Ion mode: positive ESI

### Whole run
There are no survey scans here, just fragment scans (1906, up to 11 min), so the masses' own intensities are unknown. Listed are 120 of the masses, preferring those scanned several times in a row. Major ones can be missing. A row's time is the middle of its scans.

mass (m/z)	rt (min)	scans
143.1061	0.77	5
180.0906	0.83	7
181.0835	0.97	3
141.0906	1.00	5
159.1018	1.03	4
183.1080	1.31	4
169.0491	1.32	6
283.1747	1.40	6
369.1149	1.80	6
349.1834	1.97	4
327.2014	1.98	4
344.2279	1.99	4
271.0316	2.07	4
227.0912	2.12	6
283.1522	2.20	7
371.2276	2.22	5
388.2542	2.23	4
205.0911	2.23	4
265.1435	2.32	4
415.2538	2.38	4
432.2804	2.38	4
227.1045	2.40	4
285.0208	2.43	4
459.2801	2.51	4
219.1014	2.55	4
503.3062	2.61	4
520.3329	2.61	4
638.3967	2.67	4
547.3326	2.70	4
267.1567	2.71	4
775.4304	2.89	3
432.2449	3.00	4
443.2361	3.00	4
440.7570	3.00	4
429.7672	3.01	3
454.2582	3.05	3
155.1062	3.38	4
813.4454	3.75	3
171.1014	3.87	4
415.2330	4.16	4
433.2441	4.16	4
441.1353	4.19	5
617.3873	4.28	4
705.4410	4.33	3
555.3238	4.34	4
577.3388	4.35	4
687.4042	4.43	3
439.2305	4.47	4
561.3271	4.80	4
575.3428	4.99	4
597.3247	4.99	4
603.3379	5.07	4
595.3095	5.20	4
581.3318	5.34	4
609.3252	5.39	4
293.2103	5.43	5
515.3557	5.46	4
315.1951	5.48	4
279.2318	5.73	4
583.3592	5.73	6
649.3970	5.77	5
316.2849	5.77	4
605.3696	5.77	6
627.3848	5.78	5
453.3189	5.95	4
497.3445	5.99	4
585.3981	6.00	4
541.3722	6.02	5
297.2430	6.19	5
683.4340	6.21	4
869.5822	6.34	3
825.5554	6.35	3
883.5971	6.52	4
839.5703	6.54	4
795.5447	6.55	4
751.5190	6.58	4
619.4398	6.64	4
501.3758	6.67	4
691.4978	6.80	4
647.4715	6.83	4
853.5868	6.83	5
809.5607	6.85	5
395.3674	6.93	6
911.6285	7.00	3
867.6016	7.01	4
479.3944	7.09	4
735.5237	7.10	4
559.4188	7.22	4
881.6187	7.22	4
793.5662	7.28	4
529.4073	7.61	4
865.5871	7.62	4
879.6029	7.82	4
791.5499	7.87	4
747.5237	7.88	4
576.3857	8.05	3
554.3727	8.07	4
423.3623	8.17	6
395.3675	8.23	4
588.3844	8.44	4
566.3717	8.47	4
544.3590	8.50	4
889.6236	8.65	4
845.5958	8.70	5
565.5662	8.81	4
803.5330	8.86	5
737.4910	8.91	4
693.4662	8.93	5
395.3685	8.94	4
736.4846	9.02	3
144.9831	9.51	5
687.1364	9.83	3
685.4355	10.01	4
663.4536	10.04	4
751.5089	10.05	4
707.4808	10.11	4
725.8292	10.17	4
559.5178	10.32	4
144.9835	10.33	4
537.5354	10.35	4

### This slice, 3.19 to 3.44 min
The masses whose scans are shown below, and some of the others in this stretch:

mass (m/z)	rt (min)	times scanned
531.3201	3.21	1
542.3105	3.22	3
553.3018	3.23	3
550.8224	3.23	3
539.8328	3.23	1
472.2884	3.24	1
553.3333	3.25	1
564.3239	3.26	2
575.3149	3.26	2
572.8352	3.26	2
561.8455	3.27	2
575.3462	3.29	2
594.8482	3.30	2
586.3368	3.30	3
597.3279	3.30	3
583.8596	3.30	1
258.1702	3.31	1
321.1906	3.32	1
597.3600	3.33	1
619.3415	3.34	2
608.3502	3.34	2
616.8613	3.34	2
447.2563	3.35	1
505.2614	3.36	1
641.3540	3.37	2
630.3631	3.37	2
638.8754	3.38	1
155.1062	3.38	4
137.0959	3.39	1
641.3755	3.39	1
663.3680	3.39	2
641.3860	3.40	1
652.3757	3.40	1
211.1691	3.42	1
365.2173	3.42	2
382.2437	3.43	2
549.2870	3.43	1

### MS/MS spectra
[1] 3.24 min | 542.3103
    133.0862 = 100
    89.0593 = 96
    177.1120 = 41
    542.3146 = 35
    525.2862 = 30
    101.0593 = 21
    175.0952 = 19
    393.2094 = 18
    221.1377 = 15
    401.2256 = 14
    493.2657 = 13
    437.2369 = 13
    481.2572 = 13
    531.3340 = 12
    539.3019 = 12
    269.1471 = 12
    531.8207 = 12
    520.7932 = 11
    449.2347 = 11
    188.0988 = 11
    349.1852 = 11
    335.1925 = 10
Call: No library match. Formula: undetermined. Small ions: 133.0862 C6H13O3+, 89.0593 C4H9O2+.

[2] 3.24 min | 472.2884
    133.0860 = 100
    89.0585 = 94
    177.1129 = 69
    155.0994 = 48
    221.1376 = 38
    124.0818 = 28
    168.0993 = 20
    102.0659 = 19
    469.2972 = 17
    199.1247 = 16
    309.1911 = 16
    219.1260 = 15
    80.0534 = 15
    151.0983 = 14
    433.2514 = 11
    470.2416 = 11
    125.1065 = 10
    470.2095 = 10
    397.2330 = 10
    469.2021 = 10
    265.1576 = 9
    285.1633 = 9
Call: Ion formula probably C24H42NO8+. A better scan would help confirm this.

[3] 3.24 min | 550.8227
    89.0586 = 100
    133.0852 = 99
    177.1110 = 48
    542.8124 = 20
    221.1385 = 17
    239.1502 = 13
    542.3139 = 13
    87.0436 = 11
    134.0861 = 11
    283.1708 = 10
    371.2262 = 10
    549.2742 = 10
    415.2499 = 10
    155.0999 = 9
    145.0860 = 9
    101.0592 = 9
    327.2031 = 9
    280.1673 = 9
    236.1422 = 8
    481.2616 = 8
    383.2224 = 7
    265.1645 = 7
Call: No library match. Formula: undetermined. Small ions: 145.0860 C7H13O3+, 87.0436 C4H7O2+.

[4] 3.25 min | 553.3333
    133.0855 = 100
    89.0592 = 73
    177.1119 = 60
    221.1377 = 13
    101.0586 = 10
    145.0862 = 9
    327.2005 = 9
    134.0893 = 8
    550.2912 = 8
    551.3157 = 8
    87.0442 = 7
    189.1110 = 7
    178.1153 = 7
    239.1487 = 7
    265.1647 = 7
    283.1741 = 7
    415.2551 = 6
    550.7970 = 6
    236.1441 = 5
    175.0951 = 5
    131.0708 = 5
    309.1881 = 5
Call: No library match. Formula: undetermined. Small ions: 145.0862 C7H13O3+, 133.0855 C6H13O3+, 131.0708 C6H11O3+, 89.0592 C4H9O2+, 87.0442 C4H7O2+.

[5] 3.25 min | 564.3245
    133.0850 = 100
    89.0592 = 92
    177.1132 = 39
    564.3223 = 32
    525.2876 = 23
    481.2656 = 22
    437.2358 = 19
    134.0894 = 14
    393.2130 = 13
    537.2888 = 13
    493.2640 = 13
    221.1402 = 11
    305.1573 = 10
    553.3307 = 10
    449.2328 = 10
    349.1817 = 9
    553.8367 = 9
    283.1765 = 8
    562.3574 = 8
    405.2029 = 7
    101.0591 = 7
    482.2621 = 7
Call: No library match. Formula: undetermined. Small ions: 89.0592 C4H9O2+.

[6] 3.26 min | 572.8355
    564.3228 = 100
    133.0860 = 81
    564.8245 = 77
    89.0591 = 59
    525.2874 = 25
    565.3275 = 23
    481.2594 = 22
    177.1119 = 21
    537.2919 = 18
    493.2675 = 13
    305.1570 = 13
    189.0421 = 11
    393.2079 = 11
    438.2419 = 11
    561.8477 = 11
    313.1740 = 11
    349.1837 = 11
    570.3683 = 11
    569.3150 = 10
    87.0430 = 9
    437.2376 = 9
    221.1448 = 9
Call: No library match. Formula: undetermined. Small ions: 133.0860 C6H13O3+, 89.0591 C4H9O2+.

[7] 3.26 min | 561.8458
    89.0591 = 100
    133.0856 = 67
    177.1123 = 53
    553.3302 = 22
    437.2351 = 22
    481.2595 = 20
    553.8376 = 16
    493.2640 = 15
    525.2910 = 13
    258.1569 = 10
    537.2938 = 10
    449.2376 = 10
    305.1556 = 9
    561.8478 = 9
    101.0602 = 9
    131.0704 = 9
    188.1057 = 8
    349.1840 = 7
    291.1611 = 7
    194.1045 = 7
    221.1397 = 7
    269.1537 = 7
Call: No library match. Formula: undetermined. Small ions: 133.0856 C6H13O3+, 131.0704 C6H11O3+, 101.0602 C5H9O2+, 89.0591 C4H9O2+.

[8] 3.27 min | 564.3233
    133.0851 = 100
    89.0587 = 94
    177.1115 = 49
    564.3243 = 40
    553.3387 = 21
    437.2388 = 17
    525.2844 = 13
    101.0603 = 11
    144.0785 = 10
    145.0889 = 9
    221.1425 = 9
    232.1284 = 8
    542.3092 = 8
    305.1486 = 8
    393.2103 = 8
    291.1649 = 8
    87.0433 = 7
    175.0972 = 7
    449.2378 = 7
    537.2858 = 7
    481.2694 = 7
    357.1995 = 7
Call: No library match. Formula: undetermined. Small ions: 87.0433 C4H7O2+.

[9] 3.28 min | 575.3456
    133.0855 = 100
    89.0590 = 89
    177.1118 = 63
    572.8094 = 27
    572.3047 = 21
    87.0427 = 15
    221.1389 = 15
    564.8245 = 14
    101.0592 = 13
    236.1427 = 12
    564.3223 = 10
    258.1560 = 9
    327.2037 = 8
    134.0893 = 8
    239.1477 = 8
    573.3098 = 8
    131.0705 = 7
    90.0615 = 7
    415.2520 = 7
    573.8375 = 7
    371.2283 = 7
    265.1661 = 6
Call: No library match. Formula: undetermined. Small ions: 133.0855 C6H13O3+, 131.0705 C6H11O3+, 89.0590 C4H9O2+.

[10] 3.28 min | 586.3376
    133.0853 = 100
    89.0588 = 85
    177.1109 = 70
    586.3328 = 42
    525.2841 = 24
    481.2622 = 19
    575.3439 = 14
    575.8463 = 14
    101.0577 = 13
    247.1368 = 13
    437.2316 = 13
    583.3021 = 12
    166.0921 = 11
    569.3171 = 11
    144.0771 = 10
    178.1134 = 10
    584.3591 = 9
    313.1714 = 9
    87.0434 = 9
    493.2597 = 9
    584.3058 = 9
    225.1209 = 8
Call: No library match. Formula: undetermined. Small ions: 89.0588 C4H9O2+, 87.0434 C4H7O2+.

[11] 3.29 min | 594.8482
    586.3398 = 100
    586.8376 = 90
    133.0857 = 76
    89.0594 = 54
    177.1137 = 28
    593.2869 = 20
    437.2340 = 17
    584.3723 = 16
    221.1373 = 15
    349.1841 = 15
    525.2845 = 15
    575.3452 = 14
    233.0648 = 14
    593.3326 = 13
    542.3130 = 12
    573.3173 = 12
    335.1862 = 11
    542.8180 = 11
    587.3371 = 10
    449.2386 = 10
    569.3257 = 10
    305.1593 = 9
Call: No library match. Formula: undetermined. Small ions: 133.0857 C6H13O3+, 89.0594 C4H9O2+.

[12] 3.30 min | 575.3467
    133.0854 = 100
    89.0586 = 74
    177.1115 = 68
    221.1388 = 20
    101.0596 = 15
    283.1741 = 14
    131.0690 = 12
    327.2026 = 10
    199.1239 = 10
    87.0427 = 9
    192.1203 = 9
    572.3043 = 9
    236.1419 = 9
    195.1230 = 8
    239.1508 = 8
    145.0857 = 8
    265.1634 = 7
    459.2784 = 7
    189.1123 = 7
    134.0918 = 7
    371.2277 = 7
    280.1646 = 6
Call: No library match. Formula: undetermined. Small ions: 145.0857 C7H13O3+, 101.0596 C5H9O2+.

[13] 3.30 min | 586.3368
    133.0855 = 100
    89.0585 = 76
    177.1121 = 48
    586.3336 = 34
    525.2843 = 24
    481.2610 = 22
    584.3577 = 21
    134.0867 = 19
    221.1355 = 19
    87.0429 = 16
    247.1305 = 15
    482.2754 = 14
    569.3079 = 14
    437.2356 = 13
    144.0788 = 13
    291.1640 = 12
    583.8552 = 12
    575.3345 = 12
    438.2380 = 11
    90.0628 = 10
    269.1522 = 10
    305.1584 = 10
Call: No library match. Formula: undetermined. Mass differences fit NH3 to 569.3079. Small ions: 133.0855 C6H13O3+.

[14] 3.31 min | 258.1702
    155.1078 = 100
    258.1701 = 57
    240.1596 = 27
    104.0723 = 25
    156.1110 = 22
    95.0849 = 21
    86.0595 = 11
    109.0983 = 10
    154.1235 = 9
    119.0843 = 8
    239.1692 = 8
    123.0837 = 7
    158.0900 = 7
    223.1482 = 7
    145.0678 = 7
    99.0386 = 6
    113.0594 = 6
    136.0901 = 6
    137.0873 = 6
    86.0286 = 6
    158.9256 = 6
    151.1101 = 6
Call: Composition C13H24NO4+; not identified further.

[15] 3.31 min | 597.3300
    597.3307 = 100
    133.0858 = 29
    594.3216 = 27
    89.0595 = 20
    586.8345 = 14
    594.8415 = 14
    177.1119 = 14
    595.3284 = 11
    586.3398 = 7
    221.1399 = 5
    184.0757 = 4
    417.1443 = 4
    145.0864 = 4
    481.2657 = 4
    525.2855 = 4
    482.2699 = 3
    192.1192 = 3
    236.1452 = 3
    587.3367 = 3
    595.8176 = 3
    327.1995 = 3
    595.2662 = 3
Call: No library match. Formula: undetermined. Small ions: 133.0858 C6H13O3+, 89.0595 C4H9O2+.

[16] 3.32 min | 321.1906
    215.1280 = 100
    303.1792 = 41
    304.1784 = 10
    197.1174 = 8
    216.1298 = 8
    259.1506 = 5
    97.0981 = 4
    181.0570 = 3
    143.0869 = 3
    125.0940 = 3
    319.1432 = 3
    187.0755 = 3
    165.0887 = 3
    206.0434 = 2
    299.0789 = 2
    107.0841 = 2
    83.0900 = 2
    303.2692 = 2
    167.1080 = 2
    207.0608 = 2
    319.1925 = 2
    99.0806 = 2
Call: Ion formula probably C15H29O7+. Another ion of the same compound would help confirm this.
Assigned peaks: m/z 215.1280 C11H19O4+; m/z 303.1792 C15H27O6+

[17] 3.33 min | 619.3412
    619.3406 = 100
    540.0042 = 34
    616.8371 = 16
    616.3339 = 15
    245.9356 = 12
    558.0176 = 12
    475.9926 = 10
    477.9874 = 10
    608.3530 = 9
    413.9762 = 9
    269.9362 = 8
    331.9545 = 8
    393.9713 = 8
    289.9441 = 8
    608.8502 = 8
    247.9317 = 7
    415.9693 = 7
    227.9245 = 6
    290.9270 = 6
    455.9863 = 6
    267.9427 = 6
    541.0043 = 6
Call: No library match. Formula: undetermined.

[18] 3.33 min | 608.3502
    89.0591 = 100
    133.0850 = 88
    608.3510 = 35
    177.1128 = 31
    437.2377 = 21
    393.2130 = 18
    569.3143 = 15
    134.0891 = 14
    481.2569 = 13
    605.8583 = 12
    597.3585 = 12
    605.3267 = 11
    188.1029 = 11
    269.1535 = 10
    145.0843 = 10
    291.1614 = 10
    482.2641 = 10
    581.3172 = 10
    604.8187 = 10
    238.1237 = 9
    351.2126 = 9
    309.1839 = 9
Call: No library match. Formula: undetermined. Small ions: 89.0591 C4H9O2+.

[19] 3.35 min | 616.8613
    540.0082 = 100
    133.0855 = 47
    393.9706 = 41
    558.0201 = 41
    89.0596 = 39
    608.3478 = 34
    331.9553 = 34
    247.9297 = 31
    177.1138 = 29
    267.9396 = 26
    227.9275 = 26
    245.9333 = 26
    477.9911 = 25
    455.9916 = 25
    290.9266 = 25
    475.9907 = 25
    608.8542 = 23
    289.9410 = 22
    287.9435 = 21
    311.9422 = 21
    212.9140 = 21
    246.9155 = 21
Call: Likely inorganic or metal-containing ion.

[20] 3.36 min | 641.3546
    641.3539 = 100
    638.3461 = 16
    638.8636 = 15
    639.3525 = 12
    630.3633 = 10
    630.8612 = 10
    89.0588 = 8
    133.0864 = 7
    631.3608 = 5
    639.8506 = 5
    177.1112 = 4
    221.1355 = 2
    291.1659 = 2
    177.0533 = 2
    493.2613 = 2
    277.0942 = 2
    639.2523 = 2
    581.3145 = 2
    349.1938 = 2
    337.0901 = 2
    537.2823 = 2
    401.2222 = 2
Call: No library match. Formula: undetermined. Small ions: 133.0864 C6H13O3+, 89.0588 C4H9O2+.

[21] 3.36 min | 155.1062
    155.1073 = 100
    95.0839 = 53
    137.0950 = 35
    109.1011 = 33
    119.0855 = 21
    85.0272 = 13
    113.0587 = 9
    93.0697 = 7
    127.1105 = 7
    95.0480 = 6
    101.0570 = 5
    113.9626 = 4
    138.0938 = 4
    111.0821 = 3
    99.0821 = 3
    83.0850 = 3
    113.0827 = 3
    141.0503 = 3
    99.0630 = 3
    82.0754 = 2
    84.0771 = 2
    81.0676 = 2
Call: Ion C9H15O2+, likely [M+H]+ of C9H14O2; structure open. A better scan would help confirm this.
Assigned peaks: m/z 83.0850 C6H11+; m/z 93.0697 C7H9+; m/z 95.0480 C6H7O+; m/z 109.1011 C8H13+; m/z 113.0587 C6H9O2+; m/z 119.0855 C9H11+; m/z 137.0950 C9H13O+; m/z 155.1073 C9H15O2+ precursor
Ranked candidates for C9H14O2 [M+H]+: 5-pent-1-enyloxolan-2-one, CCCC=CC1CCC(=O)O1 13%; 5-(3-methylbut-1-enyl)oxolan-2-one, CC(C)C=CC1CCC(=O)O1 4%; not listed 83%

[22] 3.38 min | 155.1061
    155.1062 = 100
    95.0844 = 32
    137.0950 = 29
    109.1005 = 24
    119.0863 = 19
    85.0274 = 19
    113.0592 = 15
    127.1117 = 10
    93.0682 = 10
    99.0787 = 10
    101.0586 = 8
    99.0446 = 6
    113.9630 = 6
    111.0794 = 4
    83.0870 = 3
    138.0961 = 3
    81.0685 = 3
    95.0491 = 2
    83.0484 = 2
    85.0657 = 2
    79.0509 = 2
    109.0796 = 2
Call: Ion formula probably C9H15O2+. A better scan would help confirm this.
Assigned peaks: m/z 83.0484 C5H7O+; m/z 85.0274 C4H5O2+; m/z 95.0491 C6H7O+; m/z 95.0844 C7H11+; m/z 99.0446 C5H7O2+; m/z 101.0586 C5H9O2+; m/z 109.1005 C8H13+; m/z 111.0794 C7H11O+; m/z 113.0592 C6H9O2+; m/z 119.0863 C9H11+; m/z 127.1117 C8H15O+; m/z 137.0950 C9H13O+; m/z 155.1062 C9H15O2+ precursor

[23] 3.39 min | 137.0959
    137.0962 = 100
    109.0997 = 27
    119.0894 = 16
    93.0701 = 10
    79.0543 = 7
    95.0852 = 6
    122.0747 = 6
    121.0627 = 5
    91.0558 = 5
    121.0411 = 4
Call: Composition C9H13O+; not identified further. A better scan would help confirm this.

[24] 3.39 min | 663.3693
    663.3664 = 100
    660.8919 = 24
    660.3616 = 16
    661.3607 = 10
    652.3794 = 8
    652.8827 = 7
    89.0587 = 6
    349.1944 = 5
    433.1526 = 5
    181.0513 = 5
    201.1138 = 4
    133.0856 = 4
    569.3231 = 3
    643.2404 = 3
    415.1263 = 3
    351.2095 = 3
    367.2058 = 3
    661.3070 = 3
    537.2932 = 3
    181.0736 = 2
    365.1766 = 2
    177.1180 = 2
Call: Ion formula probably C34H56NaO11+. Another ion of the same compound would help confirm this.

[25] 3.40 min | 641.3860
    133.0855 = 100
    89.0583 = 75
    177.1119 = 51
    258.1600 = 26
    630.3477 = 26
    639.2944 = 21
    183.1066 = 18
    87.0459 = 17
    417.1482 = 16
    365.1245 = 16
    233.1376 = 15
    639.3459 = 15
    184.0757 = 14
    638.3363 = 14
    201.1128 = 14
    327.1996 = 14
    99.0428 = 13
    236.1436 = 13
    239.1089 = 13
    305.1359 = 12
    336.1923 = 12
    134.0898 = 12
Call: Ion formula probably C34H57O11+. A better scan would help confirm this.

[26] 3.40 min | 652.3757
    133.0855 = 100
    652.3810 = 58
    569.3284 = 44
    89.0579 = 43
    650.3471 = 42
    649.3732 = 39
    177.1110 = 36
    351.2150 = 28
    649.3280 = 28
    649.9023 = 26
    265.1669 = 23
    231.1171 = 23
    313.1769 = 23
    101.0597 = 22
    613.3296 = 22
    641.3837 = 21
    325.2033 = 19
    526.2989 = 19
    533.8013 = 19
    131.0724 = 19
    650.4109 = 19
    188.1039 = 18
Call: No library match. Formula: undetermined. Small ions: 133.0855 C6H13O3+, 101.0597 C5H9O2+.

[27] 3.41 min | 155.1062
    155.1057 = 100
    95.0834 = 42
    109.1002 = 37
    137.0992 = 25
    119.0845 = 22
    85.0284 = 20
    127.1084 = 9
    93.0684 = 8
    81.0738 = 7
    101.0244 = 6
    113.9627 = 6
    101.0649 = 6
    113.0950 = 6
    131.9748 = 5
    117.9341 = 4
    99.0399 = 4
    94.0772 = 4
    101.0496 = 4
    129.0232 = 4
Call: Composition C9H15O2+; not identified further. A better scan would help confirm this.

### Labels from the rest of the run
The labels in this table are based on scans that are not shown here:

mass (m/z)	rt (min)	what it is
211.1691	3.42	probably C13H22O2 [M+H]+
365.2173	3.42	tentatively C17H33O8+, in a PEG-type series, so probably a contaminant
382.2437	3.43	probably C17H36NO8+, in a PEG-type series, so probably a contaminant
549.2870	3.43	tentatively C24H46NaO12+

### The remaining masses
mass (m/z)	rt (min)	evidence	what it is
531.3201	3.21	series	likely a PEG-type polymer or detergent, one of a series with steps of C2H4O
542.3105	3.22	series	likely a PEG-type polymer or detergent, one of a series with steps of C2H4O
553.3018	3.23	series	likely a PEG-type polymer or detergent, one of a series with steps of C2H4O
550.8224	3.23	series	likely a PEG-type polymer or detergent, one of a series with steps of C2H4O
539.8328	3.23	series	likely a PEG-type polymer or detergent, one of a series with steps of C2H4O
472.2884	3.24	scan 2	tentatively C24H42NO8+
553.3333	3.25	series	likely a PEG-type polymer or detergent, one of a series with steps of C2H4O
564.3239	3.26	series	likely a PEG-type polymer or detergent, one of a series with steps of C2H4O
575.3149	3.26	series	likely a PEG-type polymer or detergent, one of a series with steps of C2H4O
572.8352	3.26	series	likely a PEG-type polymer or detergent, one of a series with steps of C2H4O
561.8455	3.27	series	likely a PEG-type polymer or detergent, one of a series with steps of C2H4O
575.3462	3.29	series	likely a PEG-type polymer or detergent, one of a series with steps of C2H4O
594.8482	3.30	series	likely a PEG-type polymer or detergent, one of a series with steps of C2H4O
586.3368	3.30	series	likely a PEG-type polymer or detergent, one of a series with steps of C2H4O
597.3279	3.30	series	likely a PEG-type polymer or detergent, one of a series with steps of C2H4O
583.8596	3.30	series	likely a PEG-type polymer or detergent, one of a series with steps of C2H4O
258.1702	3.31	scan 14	probably C13H24NO4+
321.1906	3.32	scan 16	tentatively C15H29O7+, in a PEG-type series, so probably a contaminant
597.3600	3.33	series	likely a PEG-type polymer or detergent, one of a series with steps of C2H4O
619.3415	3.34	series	likely a PEG-type polymer or detergent, one of a series with steps of C2H4O
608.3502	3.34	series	likely a PEG-type polymer or detergent, one of a series with steps of C2H4O
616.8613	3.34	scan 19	probably an inorganic or metal-containing ion, in a PEG-type series, so probably a contaminant
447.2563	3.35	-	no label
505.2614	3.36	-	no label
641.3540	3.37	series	likely a PEG-type polymer or detergent, one of a series with steps of C2H4O
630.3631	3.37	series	likely a PEG-type polymer or detergent, one of a series with steps of C2H4O
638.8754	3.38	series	likely a PEG-type polymer or detergent, one of a series with steps of C2H4O
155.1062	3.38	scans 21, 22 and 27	probably C9H14O2 [M+H]+
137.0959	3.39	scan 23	probably C9H13O+
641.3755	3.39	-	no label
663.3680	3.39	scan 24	tentatively C34H56NaO11+, in a PEG-type series, so probably a contaminant
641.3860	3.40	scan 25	tentatively C34H57O11+, in a PEG-type series, so probably a contaminant
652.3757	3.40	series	likely a PEG-type polymer or detergent, one of a series with steps of C2H4O